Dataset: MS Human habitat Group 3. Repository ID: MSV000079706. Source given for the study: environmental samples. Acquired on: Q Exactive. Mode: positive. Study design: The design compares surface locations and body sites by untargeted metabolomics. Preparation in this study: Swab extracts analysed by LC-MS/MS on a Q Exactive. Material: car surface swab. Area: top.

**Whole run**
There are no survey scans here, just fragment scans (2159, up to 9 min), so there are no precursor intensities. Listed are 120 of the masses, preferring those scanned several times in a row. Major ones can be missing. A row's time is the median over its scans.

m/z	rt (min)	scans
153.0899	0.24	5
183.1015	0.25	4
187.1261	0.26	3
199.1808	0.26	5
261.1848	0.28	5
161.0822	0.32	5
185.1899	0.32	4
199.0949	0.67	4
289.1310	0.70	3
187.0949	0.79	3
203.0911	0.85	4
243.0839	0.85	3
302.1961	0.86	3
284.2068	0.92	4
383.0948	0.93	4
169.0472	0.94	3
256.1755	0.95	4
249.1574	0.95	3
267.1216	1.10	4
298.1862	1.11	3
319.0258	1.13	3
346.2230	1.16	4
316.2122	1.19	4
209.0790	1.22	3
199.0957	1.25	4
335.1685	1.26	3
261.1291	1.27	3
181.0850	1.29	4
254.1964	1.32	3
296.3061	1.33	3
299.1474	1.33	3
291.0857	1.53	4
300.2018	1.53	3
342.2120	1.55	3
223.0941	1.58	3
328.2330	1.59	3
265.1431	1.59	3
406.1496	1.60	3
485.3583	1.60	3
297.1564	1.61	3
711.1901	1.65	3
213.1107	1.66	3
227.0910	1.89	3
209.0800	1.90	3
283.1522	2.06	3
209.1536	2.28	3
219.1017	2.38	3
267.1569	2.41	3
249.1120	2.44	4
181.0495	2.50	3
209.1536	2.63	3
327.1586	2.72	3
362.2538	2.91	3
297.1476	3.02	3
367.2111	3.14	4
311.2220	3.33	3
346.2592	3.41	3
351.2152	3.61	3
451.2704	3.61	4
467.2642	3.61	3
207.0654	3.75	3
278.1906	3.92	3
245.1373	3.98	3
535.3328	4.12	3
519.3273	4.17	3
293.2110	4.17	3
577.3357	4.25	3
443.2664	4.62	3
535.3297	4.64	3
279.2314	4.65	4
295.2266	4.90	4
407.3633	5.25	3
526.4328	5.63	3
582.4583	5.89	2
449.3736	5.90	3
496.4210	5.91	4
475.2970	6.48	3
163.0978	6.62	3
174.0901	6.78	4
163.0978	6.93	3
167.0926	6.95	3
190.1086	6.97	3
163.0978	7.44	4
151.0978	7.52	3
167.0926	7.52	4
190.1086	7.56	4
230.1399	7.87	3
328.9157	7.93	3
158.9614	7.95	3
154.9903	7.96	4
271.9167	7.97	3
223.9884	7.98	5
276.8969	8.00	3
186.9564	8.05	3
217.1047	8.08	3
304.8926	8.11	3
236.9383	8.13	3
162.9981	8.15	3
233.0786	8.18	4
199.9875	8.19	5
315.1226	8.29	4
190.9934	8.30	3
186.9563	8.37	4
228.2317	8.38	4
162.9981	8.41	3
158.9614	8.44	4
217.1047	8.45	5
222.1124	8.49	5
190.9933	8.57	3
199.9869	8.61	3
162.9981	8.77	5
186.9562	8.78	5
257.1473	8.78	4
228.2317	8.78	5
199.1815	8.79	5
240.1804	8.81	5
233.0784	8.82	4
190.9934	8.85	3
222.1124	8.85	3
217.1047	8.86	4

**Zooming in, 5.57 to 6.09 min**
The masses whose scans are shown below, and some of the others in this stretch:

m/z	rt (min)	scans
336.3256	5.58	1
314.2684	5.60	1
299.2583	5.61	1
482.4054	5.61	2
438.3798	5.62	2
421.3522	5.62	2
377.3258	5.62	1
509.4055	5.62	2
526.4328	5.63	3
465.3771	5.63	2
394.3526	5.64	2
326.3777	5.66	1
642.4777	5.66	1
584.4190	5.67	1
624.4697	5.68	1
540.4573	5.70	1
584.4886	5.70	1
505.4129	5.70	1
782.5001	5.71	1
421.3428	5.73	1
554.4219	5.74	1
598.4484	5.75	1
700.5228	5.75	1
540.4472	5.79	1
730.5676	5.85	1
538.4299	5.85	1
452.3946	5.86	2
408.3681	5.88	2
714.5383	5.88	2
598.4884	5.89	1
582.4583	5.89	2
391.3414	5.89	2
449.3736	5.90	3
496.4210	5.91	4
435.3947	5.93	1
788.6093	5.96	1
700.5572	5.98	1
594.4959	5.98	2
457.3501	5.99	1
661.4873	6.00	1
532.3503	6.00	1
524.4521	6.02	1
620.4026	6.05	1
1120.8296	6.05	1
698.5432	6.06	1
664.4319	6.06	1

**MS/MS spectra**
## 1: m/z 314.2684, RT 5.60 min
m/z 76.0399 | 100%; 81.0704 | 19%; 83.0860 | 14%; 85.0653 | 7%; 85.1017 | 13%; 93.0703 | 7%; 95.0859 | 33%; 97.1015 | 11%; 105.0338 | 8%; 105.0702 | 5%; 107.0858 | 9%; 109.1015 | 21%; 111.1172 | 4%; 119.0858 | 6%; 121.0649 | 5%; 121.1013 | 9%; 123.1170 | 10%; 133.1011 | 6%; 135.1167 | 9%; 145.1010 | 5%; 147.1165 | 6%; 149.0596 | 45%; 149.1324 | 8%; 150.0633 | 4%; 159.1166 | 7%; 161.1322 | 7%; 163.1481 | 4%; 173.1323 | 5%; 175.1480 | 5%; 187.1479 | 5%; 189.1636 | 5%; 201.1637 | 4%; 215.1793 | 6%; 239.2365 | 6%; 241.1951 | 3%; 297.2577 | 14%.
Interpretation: Tentatively N-palmitoylglycine, CCCCCCCCCCCCCCCC(=O)NCC(=O)O or a related isomer (C18H35NO3, [M+H]+). (p = 0.63).
Peak assignments: 76.0399 = C2H6NO2+; 81.0704 = C6H9+; 83.0860 = C6H11+; 85.0653 = C5H9O+; 85.1017 = C6H13+; 93.0703 = C7H9+; 95.0859 = C7H11+; 97.1015 = C7H13+; 105.0338 = C7H5O+; 105.0702 = C8H9+; 107.0858 = C8H11+; 109.1015 = C8H13+; 111.1172 = C8H15+; 119.0858 = C9H11+; 121.0649 = C8H9O+; 121.1013 = C9H13+; 123.1170 = C9H15+; 135.1167 = C10H15+; 145.1010 = C11H13+; 147.1165 = C11H15+; 149.1324 = C11H17+; 159.1166 = C12H15+; 161.1322 = C12H17+; 201.1637 = C15H21+; 215.1793 = C16H23+; 239.2365 = C16H31O+ (loss of C2H5NO2)
Possible structures for C18H35NO3 [M+H]+ (probability): N-palmitoylglycine, CCCCCCCCCCCCCCCC(=O)NCC(=O)O, p=0.26; other, p=0.74

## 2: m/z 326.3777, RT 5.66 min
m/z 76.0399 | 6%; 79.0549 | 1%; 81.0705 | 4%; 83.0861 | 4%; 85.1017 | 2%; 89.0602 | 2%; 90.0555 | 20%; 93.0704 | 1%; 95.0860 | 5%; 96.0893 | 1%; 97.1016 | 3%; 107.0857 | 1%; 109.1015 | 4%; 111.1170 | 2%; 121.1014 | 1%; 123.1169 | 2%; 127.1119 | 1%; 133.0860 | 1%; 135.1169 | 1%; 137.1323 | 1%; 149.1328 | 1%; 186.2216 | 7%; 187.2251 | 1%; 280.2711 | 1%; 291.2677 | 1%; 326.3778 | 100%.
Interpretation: Ion formula probably C22H48N+. This spectrum alone may not be enough to confirm it.

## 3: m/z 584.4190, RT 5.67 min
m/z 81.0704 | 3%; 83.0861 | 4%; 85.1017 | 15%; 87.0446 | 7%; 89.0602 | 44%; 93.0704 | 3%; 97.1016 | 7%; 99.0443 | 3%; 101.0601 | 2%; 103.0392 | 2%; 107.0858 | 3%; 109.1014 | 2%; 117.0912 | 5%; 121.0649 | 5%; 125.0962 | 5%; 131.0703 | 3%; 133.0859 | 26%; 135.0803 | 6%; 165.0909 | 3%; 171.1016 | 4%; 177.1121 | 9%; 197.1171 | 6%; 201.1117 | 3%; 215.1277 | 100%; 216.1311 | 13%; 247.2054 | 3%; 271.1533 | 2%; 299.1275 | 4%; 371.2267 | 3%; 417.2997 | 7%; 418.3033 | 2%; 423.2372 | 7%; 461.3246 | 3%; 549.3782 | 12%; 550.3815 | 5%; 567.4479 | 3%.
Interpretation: Fragments with one fitting formula: 125.0962 C8H13O+, 121.0649 C8H9O+, 117.0912 C6H13O2+, 97.1016 C7H13+, 89.0602 C4H9O2+, 87.0446 C4H7O2+, 85.1017 C6H13+. Possible markers: 89.0602 (polyethylene glycol unit). Candidate ion formulas, none certain: C29H64NO6P2+ 0.11.

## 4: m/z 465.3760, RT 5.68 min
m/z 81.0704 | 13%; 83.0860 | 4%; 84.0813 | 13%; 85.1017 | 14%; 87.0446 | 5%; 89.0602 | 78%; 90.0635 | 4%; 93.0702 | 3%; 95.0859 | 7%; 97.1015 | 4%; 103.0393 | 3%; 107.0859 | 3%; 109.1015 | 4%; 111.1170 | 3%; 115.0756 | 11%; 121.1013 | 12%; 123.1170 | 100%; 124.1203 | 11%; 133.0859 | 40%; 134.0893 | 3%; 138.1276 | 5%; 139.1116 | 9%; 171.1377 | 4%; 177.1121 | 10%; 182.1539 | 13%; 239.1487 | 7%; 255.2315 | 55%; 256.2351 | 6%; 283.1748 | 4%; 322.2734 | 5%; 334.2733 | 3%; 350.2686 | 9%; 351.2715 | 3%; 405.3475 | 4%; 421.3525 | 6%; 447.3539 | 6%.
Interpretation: Fragments with one fitting formula: 139.1116 C9H15O+, 138.1276 C9H16N+, 123.1170 C9H15+, 121.1013 C9H13+, 115.0756 C6H11O2+, 95.0859 C7H11+, 89.0602 C4H9O2+, 85.1017 C6H13+, 84.0813 C5H10N+, 81.0704 C6H9+. Possible markers: 89.0602 (polyethylene glycol unit).

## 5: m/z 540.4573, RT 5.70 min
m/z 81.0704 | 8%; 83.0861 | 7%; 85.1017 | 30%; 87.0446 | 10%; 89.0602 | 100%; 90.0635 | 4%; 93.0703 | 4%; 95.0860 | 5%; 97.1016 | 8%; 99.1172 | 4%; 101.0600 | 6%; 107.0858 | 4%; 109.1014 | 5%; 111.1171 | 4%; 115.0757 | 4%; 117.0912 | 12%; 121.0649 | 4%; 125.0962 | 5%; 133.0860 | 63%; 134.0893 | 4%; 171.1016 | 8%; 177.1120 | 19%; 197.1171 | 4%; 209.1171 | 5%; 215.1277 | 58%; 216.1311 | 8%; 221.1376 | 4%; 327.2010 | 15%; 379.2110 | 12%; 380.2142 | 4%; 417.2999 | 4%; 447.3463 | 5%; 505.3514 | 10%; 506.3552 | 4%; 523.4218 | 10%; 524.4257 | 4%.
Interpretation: Fragments with one fitting formula: 171.1016 C9H15O3+, 125.0962 C8H13O+, 117.0912 C6H13O2+, 109.1014 C8H13+, 101.0600 C5H9O2+, 97.1016 C7H13+, 95.0860 C7H11+, 89.0602 C4H9O2+, 87.0446 C4H7O2+, 85.1017 C6H13+, 83.0861 C6H11+, 81.0704 C6H9+. Possible markers: 89.0602 (polyethylene glycol unit).

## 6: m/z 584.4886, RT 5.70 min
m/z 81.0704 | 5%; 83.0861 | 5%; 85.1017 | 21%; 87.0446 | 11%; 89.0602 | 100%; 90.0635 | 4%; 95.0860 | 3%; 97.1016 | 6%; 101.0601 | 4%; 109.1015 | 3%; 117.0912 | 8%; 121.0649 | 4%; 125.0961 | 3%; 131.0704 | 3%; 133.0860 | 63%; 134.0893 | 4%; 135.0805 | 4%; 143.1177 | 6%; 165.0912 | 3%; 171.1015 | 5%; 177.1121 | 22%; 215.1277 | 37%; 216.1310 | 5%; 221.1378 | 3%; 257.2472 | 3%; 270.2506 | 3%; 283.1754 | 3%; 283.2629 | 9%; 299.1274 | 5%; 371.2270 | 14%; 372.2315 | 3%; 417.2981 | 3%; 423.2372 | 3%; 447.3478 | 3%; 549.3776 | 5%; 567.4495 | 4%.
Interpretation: Ion formula probably C34H66NO6+. This spectrum alone may not be enough to confirm it. (p = 0.61).
Peak assignments: 81.0704 = C6H9+; 83.0861 = C6H11+; 85.1017 = C6H13+; 87.0446 = C4H7O2+; 97.1016 = C7H13+; 117.0912 = C6H13O2+; 121.0649 = C8H9O+; 171.1015 = C9H15O3+; 215.1277 = C11H19O4+; 283.2629 = C18H35O2+

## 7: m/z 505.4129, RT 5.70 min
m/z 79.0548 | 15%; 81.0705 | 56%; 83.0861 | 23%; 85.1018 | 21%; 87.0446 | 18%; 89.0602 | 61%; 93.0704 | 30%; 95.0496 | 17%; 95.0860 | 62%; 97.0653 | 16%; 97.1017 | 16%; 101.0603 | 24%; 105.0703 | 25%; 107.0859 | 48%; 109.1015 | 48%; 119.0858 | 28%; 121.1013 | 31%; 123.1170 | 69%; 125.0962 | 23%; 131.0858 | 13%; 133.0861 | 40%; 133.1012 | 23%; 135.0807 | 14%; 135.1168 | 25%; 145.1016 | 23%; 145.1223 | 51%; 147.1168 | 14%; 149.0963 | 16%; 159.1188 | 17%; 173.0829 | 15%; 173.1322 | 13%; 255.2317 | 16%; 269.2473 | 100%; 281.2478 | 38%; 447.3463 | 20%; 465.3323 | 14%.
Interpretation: Fragments with one fitting formula: 173.1322 C13H17+, 173.0829 C9H9N4+, 149.0963 C10H13O+, 147.1168 C11H15+, 145.1223 C8H17O2+, 145.1016 C11H13+, 135.1168 C10H15+, 131.0858 C10H11+, 125.0962 C8H13O+, 123.1170 C9H15+, 121.1013 C9H13+, 119.0858 C9H11+, 109.1015 C8H13+, 107.0859 C8H11+, 105.0703 C8H9+, 101.0603 C5H9O2+, 97.1017 C7H13+, 97.0653 C6H9O+, 95.0860 C7H11+, 95.0496 C6H7O+, 93.0704 C7H9+, 89.0602 C4H9O2+, 87.0446 C4H7O2+, 85.1018 C6H13+, 83.0861 C6H11+, 81.0705 C6H9+, 79.0548 C6H7+. Possible markers: 89.0602 (polyethylene glycol unit).

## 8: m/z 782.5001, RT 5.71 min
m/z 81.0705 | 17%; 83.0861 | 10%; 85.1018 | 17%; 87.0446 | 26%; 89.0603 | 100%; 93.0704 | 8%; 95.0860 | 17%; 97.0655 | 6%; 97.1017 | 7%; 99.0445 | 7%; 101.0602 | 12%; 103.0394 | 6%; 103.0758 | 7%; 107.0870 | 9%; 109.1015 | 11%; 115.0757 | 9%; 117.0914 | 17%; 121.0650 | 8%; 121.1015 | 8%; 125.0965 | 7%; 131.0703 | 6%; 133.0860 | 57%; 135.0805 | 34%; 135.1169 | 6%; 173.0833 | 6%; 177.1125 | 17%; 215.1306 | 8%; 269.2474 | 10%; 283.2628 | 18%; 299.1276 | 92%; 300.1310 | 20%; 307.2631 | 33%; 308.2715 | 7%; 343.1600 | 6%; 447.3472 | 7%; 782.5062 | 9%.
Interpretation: Fragments with one fitting formula: 135.1169 C10H15+, 131.0703 C6H11O3+, 125.0965 C8H13O+, 121.1015 C9H13+, 121.0650 C8H9O+, 117.0914 C6H13O2+, 115.0757 C6H11O2+, 109.1015 C8H13+, 103.0758 C5H11O2+, 103.0394 C4H7O3+, 101.0602 C5H9O2+, 99.0445 C5H7O2+, 97.1017 C7H13+, 97.0655 C6H9O+, 95.0860 C7H11+, 93.0704 C7H9+, 89.0603 C4H9O2+, 87.0446 C4H7O2+, 85.1018 C6H13+, 83.0861 C6H11+, 81.0705 C6H9+. Possible markers: 89.0603 (polyethylene glycol unit).

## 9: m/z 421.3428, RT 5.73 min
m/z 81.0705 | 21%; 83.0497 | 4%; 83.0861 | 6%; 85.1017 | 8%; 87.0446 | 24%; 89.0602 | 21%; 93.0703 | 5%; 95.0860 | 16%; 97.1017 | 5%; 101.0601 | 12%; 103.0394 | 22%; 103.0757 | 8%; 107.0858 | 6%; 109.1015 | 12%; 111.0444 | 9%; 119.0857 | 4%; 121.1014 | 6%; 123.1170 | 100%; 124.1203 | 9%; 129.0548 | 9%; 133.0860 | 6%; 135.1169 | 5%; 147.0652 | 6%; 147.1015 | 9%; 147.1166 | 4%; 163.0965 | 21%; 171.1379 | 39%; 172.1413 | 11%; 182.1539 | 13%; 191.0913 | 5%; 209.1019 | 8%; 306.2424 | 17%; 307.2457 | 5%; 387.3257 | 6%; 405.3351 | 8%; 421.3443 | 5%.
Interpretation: Candidate ion formulas, none certain: C25H45N2O3+ 0.56. Top candidate: [M+H]+ of C25H44N2O3. If C25H45N2O3+: fragment formulas: 306.2424 C19H32NO2+, 182.1539 C11H20NO+, 171.1379 C10H19O2+, 147.1166 C11H15+, 147.1015 C7H15O3+, 135.1169 C10H15+, 129.0548 C6H9O3+, 123.1170 C9H15+, 121.1014 C9H13+, 111.0444 C6H7O2+, 109.1015 C8H13+, 107.0858 C8H11+, 103.0757 C5H11O2+, 103.0394 C4H7O3+, 101.0601 C5H9O2+, 97.1017 C7H13+, 95.0860 C7H11+, 93.0703 C7H9+, 87.0446 C4H7O2+, 85.1017 C6H13+, 83.0861 C6H11+, 81.0705 C6H9+.

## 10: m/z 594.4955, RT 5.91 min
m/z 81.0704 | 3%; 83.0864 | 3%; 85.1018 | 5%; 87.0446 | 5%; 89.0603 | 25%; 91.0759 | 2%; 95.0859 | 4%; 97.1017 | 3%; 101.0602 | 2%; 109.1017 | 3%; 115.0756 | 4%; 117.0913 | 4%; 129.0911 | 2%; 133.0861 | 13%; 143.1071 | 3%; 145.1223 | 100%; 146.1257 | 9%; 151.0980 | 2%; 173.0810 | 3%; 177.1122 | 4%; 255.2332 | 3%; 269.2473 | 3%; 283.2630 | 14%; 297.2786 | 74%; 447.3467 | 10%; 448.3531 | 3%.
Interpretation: Fragments with one fitting formula: 145.1223 C8H17O2+, 89.0603 C4H9O2+. Possible markers: 89.0603 (polyethylene glycol unit). Candidate ion formulas, none certain: C32H68NO8+ 0.15.

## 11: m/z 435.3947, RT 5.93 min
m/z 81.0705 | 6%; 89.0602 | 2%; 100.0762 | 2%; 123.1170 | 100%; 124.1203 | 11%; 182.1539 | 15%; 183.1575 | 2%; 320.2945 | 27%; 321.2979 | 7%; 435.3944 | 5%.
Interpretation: Candidate ion formulas, none certain: C27H51N2O2+ 0.86. Top candidate: [M+H]+ of C27H50N2O2. If C27H51N2O2+: fragments: 320.2945 C21H38NO+, 182.1539 C11H20NO+, 123.1170 C9H15+, 81.0705 C6H9+.

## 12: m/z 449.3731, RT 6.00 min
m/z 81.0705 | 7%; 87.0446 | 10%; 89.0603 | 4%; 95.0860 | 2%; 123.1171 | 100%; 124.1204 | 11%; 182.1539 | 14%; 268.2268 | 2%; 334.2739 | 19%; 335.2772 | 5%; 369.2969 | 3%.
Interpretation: Tentatively CCCCCCCCCCCCC1CC(=O)N(C2CC(C)(C)N(C(C)=O)C(C)(C)C2)C1=O or a related isomer (C27H48N2O3, [M+H]+). (p = 0.51). Class: Pyrrolidines.
Peak assignments: 81.0705 = C6H9+; 87.0446 = C4H7O2+; 123.1171 = C9H15+; 182.1539 = C11H20NO+; 334.2739 = C21H36NO2+

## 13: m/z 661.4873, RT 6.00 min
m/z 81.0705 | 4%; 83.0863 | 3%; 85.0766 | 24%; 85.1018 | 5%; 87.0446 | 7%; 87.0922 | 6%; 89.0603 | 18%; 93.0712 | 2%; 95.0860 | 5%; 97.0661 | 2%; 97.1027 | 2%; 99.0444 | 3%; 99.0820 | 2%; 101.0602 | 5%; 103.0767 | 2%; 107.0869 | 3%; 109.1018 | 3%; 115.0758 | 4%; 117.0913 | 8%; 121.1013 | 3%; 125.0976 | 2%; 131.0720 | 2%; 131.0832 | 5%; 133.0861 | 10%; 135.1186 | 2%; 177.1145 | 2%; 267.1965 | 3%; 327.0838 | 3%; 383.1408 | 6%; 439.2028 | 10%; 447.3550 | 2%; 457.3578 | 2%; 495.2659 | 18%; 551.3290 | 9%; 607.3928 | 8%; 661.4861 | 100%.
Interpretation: Ion formula probably C34H70NaO10+. This ion alone may not settle the call.

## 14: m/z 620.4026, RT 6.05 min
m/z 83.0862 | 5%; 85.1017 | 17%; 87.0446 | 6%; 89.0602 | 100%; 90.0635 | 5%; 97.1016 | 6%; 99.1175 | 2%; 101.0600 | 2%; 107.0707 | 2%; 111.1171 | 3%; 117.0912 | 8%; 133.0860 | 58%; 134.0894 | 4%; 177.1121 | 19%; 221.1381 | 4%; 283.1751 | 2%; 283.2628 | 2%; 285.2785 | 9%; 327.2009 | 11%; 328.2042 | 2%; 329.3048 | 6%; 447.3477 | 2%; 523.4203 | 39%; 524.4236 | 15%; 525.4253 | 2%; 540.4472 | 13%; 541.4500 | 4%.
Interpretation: [M+NH4]+ of C28H58O11S; probably CCCCCCCCCCCCCCOCCOCCOCCOCCOCCOCCOCCOS(=O)(=O)O or a near isomer. (p = 0.71).
Peak assignments: 83.0862 = C6H11+; 85.1017 = C6H13+; 87.0446 = C4H7O2+; 89.0602 = C4H9O2+; 97.1016 = C7H13+; 117.0912 = C6H13O2+; 177.1121 = C8H17O4+; 285.2785 = C18H37O2+; 327.2009 = C14H31O8+; 329.3048 = C20H41O3+; 523.4203 = C28H59O8+ (loss of H3NO3S)

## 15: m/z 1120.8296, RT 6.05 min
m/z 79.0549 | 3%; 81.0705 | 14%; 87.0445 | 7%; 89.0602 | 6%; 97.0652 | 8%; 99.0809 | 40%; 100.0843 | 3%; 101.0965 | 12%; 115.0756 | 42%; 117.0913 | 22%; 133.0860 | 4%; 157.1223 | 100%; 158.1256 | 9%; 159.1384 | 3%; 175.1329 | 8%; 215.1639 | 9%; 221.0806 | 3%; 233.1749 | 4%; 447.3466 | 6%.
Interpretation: Fragments with one fitting formula: 157.1223 C9H17O2+, 117.0913 C6H13O2+, 115.0756 C6H11O2+, 101.0965 C6H13O+, 99.0809 C6H11O+, 97.0652 C6H9O+, 89.0602 C4H9O2+, 87.0445 C4H7O2+, 81.0705 C6H9+.

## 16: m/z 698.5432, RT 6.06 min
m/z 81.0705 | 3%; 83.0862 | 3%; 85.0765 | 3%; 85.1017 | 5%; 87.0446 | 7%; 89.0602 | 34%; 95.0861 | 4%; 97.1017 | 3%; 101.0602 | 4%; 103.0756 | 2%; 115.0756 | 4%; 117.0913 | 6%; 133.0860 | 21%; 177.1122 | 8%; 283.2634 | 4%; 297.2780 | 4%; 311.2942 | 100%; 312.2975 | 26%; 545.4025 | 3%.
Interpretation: [M+NH4]+ of C36H72O11; probably CCCCCCCCCCCCCCCCCC(=O)OCCOCCOCCOCCOCCOCCOCCOCCOCCO or a near isomer. (p = 0.71). Class: Fatty Acyls.
Peak assignments: 85.1017 = C6H13+; 87.0446 = C4H7O2+; 89.0602 = C4H9O2+; 117.0913 = C6H13O2+; 177.1122 = C8H17O4+; 311.2942 = C20H39O2+

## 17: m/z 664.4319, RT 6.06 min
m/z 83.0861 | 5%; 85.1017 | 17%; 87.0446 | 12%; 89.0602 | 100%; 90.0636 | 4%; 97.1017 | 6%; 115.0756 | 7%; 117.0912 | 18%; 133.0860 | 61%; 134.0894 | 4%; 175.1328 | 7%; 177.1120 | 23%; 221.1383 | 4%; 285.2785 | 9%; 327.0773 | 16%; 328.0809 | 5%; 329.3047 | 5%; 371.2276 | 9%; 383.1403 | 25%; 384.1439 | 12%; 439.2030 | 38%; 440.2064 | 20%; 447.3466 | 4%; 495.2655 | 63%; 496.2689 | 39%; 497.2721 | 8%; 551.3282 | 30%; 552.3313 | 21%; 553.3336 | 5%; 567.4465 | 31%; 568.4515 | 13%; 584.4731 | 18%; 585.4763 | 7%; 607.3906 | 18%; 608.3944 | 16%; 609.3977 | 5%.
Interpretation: Ion C30H66NO12S+, likely [M+NH4]+ of C30H62O12S; structure open.

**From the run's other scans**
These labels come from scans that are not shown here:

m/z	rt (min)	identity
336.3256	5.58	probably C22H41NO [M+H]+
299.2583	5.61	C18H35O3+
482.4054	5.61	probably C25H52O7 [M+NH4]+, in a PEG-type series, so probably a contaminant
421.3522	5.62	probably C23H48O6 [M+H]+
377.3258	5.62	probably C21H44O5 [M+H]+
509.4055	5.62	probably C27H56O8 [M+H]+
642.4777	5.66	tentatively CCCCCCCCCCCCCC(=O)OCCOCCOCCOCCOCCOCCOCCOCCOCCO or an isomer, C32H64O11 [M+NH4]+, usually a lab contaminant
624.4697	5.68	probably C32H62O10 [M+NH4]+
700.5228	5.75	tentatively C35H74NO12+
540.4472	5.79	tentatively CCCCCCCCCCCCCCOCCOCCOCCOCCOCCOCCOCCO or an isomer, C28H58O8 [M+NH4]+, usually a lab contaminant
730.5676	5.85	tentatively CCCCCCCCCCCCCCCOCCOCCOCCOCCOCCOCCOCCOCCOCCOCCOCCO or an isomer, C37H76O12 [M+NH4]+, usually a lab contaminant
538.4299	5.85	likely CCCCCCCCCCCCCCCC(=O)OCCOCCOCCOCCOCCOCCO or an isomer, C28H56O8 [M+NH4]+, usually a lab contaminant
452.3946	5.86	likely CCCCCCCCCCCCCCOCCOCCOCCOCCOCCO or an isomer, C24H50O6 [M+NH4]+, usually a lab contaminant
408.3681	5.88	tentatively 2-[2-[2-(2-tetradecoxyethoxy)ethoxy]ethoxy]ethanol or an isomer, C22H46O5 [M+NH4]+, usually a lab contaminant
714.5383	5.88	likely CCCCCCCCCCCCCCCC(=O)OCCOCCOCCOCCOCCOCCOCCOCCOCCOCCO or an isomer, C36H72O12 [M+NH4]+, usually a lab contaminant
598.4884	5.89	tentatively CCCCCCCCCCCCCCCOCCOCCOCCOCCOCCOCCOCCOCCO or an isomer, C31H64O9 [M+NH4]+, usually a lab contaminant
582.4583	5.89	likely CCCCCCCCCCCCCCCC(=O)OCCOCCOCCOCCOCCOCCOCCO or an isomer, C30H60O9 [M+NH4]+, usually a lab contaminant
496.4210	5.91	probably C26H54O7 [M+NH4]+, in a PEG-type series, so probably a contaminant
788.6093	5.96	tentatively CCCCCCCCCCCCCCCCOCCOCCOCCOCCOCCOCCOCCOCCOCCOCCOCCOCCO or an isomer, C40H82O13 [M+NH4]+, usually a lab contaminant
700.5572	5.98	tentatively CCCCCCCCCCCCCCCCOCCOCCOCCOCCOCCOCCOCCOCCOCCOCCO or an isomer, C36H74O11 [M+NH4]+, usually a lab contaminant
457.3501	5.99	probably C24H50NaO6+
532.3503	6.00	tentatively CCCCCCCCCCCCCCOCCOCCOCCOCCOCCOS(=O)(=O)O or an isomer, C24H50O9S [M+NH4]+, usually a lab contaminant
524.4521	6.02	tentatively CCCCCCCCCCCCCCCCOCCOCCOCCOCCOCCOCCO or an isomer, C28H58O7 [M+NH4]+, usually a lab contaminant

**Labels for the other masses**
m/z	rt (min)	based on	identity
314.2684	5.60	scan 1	tentatively N-palmitoylglycine or an isomer, C18H35NO3 [M+H]+
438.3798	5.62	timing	probably [M+NH4]+ of the molecule that gives 421.3522 (C23H48O6)
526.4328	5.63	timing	probably [M+NH4]+ of the molecule that gives 509.4055 (C27H56O8)
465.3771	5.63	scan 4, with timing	probably [M+H]+ of the molecule that gives 482.4054 (C25H52O7), in a PEG-type series, so probably a contaminant
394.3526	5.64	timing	probably [M+NH4]+ of the molecule that gives 377.3258 (C21H44O5)
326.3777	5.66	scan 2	tentatively C22H48N+
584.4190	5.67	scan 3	unknown
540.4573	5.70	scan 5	unknown
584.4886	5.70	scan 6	tentatively C34H66NO6+
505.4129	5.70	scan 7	unknown
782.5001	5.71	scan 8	unknown
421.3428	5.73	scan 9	unknown
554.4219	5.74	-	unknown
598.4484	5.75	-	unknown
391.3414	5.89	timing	probably [M+H]+ of the molecule that gives 408.3681 (C22H46O5), usually a lab contaminant
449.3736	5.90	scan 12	tentatively CCCCCCCCCCCCC1CC(=O)N(C2CC(C)(C)N(C(C)=O)C(C)(C)C2)C1=O or an isomer, C27H48N2O3 [M+H]+, usually a lab contaminant
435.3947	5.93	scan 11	unknown
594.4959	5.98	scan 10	unknown
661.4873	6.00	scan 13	tentatively C34H70NaO10+
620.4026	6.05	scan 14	likely CCCCCCCCCCCCCCOCCOCCOCCOCCOCCOCCOCCOS(=O)(=O)O or an isomer, C28H58O11S [M+NH4]+, usually a lab contaminant
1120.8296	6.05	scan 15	unknown
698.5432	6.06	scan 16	likely CCCCCCCCCCCCCCCCCC(=O)OCCOCCOCCOCCOCCOCCOCCOCCOCCO or an isomer, C36H72O11 [M+NH4]+, usually a lab contaminant
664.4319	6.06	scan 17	probably C30H62O12S [M+NH4]+

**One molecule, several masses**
- At 5.61 min, 2 masses probably come from one molecule, C25H52O7, in a PEG-type series, so probably a contaminant: 482.4054 [M+NH4]+ and 465.3771 [M+H]+.
- At 5.62 min, 2 masses probably come from one molecule, C23H48O6: 421.3522 [M+H]+ and 438.3798 [M+NH4]+.
- At 5.62 min, 2 masses probably come from one molecule, C21H44O5: 377.3258 [M+H]+ and 394.3526 [M+NH4]+.
- At 5.62 min, 2 masses probably come from one molecule, C27H56O8: 509.4055 [M+H]+ and 526.4328 [M+NH4]+.
- At 5.88 min, 2 masses probably come from one molecule, tentatively 2-[2-[2-(2-tetradecoxyethoxy)ethoxy]ethoxy]ethanol or an isomer (C22H46O5), usually a lab contaminant: 408.3681 [M+NH4]+ and 391.3414 [M+H]+.